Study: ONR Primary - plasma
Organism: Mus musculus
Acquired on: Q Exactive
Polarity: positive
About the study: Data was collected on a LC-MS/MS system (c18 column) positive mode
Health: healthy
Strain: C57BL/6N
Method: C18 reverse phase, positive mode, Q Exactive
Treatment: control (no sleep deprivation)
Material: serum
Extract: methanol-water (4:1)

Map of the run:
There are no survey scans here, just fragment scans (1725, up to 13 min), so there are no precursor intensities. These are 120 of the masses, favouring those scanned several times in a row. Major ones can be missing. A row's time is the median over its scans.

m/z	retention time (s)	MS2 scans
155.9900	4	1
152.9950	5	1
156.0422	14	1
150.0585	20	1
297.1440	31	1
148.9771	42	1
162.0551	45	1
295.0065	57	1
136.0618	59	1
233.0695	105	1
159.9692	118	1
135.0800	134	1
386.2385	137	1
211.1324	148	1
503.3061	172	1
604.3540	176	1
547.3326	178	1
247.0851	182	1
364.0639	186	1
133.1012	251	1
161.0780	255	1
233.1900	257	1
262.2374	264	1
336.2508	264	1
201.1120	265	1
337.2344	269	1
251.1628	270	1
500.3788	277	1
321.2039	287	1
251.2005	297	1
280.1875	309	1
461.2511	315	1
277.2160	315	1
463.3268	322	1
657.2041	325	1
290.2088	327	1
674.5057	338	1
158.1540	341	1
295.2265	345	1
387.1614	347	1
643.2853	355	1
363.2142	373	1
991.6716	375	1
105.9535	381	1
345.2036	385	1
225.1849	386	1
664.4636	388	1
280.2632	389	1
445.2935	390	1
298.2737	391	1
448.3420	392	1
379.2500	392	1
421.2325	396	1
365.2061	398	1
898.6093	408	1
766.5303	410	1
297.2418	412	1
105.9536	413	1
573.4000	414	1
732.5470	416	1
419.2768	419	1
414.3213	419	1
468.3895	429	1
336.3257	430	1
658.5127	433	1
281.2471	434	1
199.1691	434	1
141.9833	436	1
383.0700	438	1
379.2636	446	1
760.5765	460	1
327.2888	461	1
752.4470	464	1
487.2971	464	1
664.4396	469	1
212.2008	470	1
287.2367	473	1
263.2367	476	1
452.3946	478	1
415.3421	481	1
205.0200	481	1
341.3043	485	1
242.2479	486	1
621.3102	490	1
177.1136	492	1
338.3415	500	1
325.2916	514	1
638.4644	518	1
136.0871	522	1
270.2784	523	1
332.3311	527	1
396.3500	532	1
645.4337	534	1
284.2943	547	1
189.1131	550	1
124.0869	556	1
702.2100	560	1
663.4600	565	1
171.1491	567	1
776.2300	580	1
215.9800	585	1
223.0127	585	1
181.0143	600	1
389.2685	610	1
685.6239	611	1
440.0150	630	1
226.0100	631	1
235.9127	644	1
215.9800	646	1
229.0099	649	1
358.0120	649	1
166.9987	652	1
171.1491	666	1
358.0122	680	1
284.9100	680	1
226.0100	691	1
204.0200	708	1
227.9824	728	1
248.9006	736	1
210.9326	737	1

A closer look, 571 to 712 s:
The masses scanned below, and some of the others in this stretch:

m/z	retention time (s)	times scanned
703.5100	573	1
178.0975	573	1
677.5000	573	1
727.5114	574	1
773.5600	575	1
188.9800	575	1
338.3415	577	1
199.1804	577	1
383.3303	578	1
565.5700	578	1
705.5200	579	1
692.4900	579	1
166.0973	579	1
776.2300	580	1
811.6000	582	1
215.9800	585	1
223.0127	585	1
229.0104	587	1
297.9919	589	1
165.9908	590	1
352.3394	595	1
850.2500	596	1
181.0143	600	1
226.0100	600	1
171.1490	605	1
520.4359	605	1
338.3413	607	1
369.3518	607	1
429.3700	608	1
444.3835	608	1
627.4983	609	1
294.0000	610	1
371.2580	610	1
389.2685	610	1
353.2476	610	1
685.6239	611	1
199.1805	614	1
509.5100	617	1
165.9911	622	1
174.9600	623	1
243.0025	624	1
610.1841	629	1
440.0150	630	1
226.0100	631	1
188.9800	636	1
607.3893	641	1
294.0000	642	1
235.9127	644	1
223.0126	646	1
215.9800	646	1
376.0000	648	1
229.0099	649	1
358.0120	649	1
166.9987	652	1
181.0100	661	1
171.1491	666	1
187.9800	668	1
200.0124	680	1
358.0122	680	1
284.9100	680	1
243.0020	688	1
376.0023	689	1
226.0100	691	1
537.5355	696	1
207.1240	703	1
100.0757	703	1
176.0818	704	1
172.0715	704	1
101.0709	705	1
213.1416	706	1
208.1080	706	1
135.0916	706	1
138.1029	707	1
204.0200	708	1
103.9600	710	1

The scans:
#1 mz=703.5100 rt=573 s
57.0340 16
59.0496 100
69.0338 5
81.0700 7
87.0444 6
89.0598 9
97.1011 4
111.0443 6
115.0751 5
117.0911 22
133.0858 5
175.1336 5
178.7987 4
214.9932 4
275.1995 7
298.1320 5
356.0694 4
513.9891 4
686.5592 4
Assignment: Tentative composition C40H72NaO8+. Another ion of the same compound would help confirm this.

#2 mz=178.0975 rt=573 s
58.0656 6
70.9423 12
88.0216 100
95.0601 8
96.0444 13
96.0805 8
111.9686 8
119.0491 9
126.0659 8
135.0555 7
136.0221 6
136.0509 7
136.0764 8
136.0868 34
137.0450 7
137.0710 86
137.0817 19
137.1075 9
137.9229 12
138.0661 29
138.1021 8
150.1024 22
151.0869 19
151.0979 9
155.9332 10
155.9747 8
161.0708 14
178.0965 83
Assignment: Precursor loses NH3 to 161.0708, HCN to 151.0869, CO to 150.1024, C2H2O to 136.0868. Assigned ions: 137.0710 C7H9N2O+, 136.0868 C7H10N3+. Tentative composition C9H12N3O+.

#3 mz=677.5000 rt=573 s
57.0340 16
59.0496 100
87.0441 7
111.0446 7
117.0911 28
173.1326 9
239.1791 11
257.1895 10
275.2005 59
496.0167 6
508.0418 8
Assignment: Formula candidates: C40H69O8+ 0.55. The first would be C40H68O8 as [M+H]+. Under C40H69O8+: fragments: 275.2005 C18H27O2+, 117.0911 C6H13O2+, 59.0496 C3H7O+. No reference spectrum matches.

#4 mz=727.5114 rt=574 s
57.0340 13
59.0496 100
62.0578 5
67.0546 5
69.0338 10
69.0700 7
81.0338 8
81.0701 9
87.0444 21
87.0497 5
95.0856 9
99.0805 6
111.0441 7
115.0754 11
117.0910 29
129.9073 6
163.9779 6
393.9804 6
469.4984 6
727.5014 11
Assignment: Small ions: 117.0910 C6H13O2+, 115.0754 C6H11O2+, 87.0444 C4H7O2+, 59.0496 C3H7O+, 57.0340 C3H5O+. Formula candidates: C39H71N2O10+ 0.17. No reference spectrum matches.

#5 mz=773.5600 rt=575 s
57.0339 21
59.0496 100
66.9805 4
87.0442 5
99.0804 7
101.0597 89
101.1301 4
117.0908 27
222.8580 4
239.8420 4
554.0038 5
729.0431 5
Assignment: Fragments: 117.0908 C6H13O2+, 101.0597 C5H9O2+, 59.0496 C3H7O+. [M+H]+ of C39H80O14, probably CC(O)COC(C)COC(C)COC(C)COC(C)COC(C)COC(C)COC(C)COC(C)COC(C)COC(C)COC(C)COC(C)CO. Class: Organooxygen compounds.
Structure candidates for C39H80O14 [M+H]+, most likely first: CC(O)COC(C)COC(C)COC(C)COC(C)COC(C)COC(C)COC(C)COC(C)COC(C)COC(C)COC(C)COC(C)CO 0.75; other 0.25

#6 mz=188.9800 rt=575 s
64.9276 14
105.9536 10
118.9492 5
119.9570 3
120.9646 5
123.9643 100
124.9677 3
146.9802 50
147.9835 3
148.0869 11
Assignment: Likely inorganic or metal-containing ion.

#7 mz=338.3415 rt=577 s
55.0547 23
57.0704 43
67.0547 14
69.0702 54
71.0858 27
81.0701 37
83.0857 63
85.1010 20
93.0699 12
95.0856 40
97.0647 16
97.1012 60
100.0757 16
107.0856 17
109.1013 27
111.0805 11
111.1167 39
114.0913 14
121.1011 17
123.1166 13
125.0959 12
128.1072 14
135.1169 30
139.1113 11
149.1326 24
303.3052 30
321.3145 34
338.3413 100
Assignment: Precursor loses NH3 to 321.3145, H2O + NH3 to 303.3052. Peaks explained: 97.1012 C7H13+, 83.0857 C6H11+, 69.0702 C5H9+. Likely formula C22H43NO ([M+H]+, ion C22H44NO+). Class: Fatty Acyls.

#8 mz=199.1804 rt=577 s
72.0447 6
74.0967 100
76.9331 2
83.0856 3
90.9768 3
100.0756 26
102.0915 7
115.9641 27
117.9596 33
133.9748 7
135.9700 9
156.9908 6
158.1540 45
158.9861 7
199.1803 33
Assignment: Fragments: 158.1540 C9H20NO+, 102.0915 C5H12NO+, 100.0756 C5H10NO+, 74.0967 C4H12N+, 72.0447 C3H6NO+. Tentative composition C11H23N2O+. Class: Organic carbonic acids and derivatives.

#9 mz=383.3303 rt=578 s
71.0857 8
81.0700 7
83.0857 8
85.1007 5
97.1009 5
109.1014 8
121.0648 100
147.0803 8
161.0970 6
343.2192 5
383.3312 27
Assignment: Tentative composition C27H43O+. This scan alone may not settle the call.

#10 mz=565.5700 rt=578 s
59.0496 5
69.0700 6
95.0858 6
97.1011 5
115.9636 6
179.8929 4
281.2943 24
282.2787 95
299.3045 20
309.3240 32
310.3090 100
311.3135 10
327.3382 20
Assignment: Fragments: 327.3382 C20H43N2O+, 282.2787 C18H36NO+, 281.2943 C18H37N2+. Composition C36H73N2O2+; not identified further. Class: Fatty Acyls.

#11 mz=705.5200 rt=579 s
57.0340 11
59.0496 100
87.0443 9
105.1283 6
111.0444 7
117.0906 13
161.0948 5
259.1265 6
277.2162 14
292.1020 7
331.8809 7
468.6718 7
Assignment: Tentative composition C34H74NO13+. What was isolated is the M+1 isotope of that ion.

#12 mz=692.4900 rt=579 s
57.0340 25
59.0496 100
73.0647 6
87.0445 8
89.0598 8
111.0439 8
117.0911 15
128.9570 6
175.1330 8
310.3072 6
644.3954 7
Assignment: Small ions: 117.0911 C6H13O2+, 89.0598 C4H9O2+, 87.0445 C4H7O2+, 59.0496 C3H7O+, 57.0340 C3H5O+. Formula candidates: C43H66NO6+ 0.14. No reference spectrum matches.

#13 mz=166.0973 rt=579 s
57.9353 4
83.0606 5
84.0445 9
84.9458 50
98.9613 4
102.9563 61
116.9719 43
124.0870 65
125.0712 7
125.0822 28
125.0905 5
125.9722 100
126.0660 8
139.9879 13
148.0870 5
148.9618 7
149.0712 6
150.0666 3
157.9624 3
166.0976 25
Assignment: Precursor loses C2H2O to 124.0870. Composition C8H12N3O+; not identified further. This scan alone may not settle the call. Some main peaks are unassigned, so the spectrum may be mixed.

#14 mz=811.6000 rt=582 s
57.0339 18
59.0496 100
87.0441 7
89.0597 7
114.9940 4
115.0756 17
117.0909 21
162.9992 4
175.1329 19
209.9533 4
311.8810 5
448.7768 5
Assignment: Small ions: 117.0909 C6H13O2+, 115.0756 C6H11O2+, 87.0441 C4H7O2+, 59.0496 C3H7O+, 57.0339 C3H5O+. No confident formula. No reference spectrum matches.

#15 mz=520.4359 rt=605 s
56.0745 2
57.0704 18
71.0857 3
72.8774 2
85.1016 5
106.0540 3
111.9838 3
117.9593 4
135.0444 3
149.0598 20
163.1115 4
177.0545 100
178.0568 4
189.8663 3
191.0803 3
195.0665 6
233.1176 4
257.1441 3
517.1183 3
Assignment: Peaks explained: 177.0545 C10H9O3+, 149.0598 C9H9O2+. Likely formula C32H54O4 ([M+NH4]+, ion C32H58NO4+).

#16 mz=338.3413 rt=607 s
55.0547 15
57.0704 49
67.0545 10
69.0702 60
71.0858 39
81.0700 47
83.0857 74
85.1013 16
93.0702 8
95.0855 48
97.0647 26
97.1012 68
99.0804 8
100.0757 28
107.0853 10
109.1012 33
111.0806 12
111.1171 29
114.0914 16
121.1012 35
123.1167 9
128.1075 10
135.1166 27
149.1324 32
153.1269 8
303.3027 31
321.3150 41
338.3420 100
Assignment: Assigned product ions: 97.1012 C7H13+, 83.0857 C6H11+, 69.0702 C5H9+, 57.0704 C4H9+. FA 22:1 amide, C22H43NO, [M+H]+ (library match).

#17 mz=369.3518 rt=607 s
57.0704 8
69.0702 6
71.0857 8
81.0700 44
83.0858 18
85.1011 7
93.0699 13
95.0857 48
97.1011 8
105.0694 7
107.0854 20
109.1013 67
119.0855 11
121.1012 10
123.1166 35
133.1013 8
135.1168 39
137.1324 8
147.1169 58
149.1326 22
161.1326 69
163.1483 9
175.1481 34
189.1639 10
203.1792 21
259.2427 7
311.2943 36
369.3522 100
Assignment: Fragments: 161.1326 C12H17+, 109.1013 C8H13+. Composition C27H45+; not identified further.

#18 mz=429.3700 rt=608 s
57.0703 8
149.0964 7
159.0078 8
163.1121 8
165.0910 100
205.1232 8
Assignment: Peaks explained: 165.0910 C10H13O2+, 163.1121 C11H15O+. Composition C29H49O2+; not identified further.
Structure candidates for C29H48O2 [M+H]+, most likely first: Cc1c(C)c2c(c(C)c1O)CCC(C)(C=CCC(C)CCCC(C)CCCC(C)C)O2 0.26; other 0.74

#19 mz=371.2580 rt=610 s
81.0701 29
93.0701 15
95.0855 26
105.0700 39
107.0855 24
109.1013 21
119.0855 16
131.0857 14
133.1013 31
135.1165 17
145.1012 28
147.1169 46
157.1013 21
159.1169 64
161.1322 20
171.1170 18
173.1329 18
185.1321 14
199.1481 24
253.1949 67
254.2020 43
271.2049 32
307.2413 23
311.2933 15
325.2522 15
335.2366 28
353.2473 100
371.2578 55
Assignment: Assigned ions: 353.2473 C24H33O2+, 253.1949 C19H25+, 159.1169 C12H15+. Composition C24H35O3+; not identified further.

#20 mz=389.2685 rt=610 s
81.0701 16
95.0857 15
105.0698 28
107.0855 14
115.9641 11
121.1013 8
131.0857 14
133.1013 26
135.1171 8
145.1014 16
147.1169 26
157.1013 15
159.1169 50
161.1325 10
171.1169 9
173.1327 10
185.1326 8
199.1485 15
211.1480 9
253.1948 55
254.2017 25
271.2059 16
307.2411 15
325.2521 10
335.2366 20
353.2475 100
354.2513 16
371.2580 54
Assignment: Peaks explained: 371.2580 C24H35O3+, 353.2475 C24H33O2+, 253.1948 C19H25+, 159.1169 C12H15+. Composition C24H37O4+; not identified further.

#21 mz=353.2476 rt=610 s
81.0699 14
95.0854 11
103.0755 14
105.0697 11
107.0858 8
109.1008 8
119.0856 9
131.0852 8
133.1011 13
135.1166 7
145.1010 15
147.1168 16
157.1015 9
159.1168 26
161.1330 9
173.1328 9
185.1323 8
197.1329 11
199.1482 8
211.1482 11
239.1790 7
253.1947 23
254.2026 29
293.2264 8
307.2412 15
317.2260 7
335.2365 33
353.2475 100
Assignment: Assigned ions: 335.2365 C24H31O+, 253.1947 C19H25+, 159.1168 C12H15+, 147.1168 C11H15+. Composition C24H33O2+; not identified further.

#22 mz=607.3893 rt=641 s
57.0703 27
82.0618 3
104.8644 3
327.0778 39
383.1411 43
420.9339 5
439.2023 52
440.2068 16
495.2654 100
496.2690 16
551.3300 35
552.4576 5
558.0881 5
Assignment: Fragment formulas: 495.2654 C30H40O4P+, 439.2023 C26H32O4P+, 383.1411 C22H24O4P+. Likely formula C38H55O4P ([M+H]+, ion C38H56O4P+).
Structure candidates for C38H55O4P [M+H]+, most likely first: CC(C)(C)c1ccc(OP(=O)(Oc2ccc(C(C)(C)C)cc2C(C)(C)C)Oc2ccc(C(C)(C)C)cc2C(C)(C)C)cc1 (in silico) 0.15; (2-tert-butylphenyl) bis(2,4-ditert-butylphenyl) phosphate, CC(C)(C)c1ccc(OP(=O)(Oc2ccccc2C(C)(C)C)Oc2ccc(C(C)(C)C)cc2C(C)(C)C)c(C(C)(C)C)c1 0.14; other 0.71

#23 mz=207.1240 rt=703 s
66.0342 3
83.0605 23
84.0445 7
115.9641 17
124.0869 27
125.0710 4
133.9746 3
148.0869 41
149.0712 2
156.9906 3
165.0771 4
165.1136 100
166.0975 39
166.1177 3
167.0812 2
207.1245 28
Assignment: Composition C10H15N4O+; not identified further.

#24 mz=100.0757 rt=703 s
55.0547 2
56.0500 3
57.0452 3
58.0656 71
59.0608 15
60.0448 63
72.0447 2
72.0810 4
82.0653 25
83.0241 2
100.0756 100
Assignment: Peaks explained: 82.0653 C5H8N+, 60.0448 C2H6NO+, 58.0656 C3H8N+. Composition C5H10NO+; not identified further.

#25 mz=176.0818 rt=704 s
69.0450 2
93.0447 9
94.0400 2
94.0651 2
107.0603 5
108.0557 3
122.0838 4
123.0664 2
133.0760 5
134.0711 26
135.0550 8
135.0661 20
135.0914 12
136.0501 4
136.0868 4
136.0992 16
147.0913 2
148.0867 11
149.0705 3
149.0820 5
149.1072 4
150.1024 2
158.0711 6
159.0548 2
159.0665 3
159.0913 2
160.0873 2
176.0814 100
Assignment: Peaks explained: 148.0867 C8H10N3+, 134.0711 C7H8N3+. Composition C9H10N3O+; not identified further.

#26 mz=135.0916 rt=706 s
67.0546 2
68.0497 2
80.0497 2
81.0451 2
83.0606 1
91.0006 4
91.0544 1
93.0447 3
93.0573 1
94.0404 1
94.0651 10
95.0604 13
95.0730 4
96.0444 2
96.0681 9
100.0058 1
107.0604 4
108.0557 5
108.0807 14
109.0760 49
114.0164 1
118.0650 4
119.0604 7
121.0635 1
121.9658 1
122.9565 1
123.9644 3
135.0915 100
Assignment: Fragments: 109.0760 C6H9N2+, 108.0807 C7H10N+. Composition C8H11N2+; not identified further.

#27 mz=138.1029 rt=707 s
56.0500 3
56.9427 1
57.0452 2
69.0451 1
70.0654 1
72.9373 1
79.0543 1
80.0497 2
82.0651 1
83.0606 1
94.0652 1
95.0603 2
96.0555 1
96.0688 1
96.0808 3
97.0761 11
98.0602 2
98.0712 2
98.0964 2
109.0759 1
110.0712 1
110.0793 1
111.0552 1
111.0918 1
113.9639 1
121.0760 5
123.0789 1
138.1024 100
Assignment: Assigned ions: 121.0760 C7H9N2+, 97.0761 C5H9N2+, 96.0808 C6H10N+, 80.0497 C5H6N+, 57.0452 C2H5N2+, 56.0500 C3H6N+. Composition C7H12N3+; not identified further.

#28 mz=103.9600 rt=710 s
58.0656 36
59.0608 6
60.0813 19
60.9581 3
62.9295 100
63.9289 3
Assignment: No confident formula. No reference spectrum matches.

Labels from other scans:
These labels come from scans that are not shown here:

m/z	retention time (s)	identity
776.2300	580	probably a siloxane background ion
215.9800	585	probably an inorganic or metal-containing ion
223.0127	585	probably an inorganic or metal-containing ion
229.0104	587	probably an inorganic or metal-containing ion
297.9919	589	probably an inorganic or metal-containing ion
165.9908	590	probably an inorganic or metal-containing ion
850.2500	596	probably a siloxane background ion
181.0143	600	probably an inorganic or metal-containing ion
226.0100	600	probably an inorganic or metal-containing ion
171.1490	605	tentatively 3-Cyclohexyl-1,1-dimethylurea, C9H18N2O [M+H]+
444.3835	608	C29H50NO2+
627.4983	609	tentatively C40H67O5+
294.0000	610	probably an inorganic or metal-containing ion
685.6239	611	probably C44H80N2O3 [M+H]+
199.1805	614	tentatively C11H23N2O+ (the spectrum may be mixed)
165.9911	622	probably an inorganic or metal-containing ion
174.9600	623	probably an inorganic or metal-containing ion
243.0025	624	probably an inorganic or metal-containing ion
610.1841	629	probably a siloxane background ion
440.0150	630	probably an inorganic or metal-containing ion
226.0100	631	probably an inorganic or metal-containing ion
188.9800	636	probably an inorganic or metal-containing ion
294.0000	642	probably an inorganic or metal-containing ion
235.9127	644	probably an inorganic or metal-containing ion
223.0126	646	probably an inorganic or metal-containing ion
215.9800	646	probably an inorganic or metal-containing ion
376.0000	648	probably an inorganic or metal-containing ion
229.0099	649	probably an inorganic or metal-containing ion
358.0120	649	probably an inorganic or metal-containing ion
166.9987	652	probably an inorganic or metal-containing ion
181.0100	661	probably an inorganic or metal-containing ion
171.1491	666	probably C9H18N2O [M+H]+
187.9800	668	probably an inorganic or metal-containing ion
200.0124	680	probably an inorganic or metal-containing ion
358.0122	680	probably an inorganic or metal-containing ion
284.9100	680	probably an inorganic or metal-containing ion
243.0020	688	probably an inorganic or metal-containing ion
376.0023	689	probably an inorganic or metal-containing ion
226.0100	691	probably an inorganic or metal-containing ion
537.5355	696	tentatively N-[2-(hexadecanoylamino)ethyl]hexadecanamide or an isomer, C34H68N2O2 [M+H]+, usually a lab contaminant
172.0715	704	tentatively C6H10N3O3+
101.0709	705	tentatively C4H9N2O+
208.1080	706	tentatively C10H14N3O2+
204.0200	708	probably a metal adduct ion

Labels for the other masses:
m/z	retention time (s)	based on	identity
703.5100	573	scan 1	tentatively C40H72NaO8+
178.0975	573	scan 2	tentatively C9H12N3O+
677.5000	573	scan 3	unassigned
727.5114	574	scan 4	unassigned
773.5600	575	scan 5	likely CC(O)COC(C)COC(C)COC(C)COC(C)COC(C)COC(C)COC(C)COC(C)COC(C)COC(C)COC(C)COC(C)CO, C39H80O14 [M+H]+, usually a lab contaminant
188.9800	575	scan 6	probably an inorganic or metal-containing ion
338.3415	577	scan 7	probably C22H43NO [M+H]+
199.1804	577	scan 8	tentatively C11H23N2O+
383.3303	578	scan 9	tentatively C27H43O+
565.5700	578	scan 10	C36H73N2O2+
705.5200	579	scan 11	perhaps an isotope peak of C34H74NO13+
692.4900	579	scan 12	unassigned
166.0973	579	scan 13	probably C8H12N3O+ (the spectrum may be mixed)
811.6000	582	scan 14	unassigned
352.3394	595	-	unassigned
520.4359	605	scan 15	probably C32H54O4 [M+NH4]+
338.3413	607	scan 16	putatively FA 22:1 amide, C22H43NO [M+H]+, usually a lab contaminant
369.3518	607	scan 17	C27H45+
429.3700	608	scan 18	C29H49O2+
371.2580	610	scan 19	C24H35O3+
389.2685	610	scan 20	C24H37O4+
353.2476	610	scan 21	C24H33O2+
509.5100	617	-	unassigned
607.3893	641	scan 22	probably C38H55O4P [M+H]+
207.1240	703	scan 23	C10H15N4O+
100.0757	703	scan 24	C5H10NO+
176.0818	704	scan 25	C9H10N3O+
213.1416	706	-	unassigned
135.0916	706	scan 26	C8H11N2+
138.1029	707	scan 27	C7H12N3+
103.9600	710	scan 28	unassigned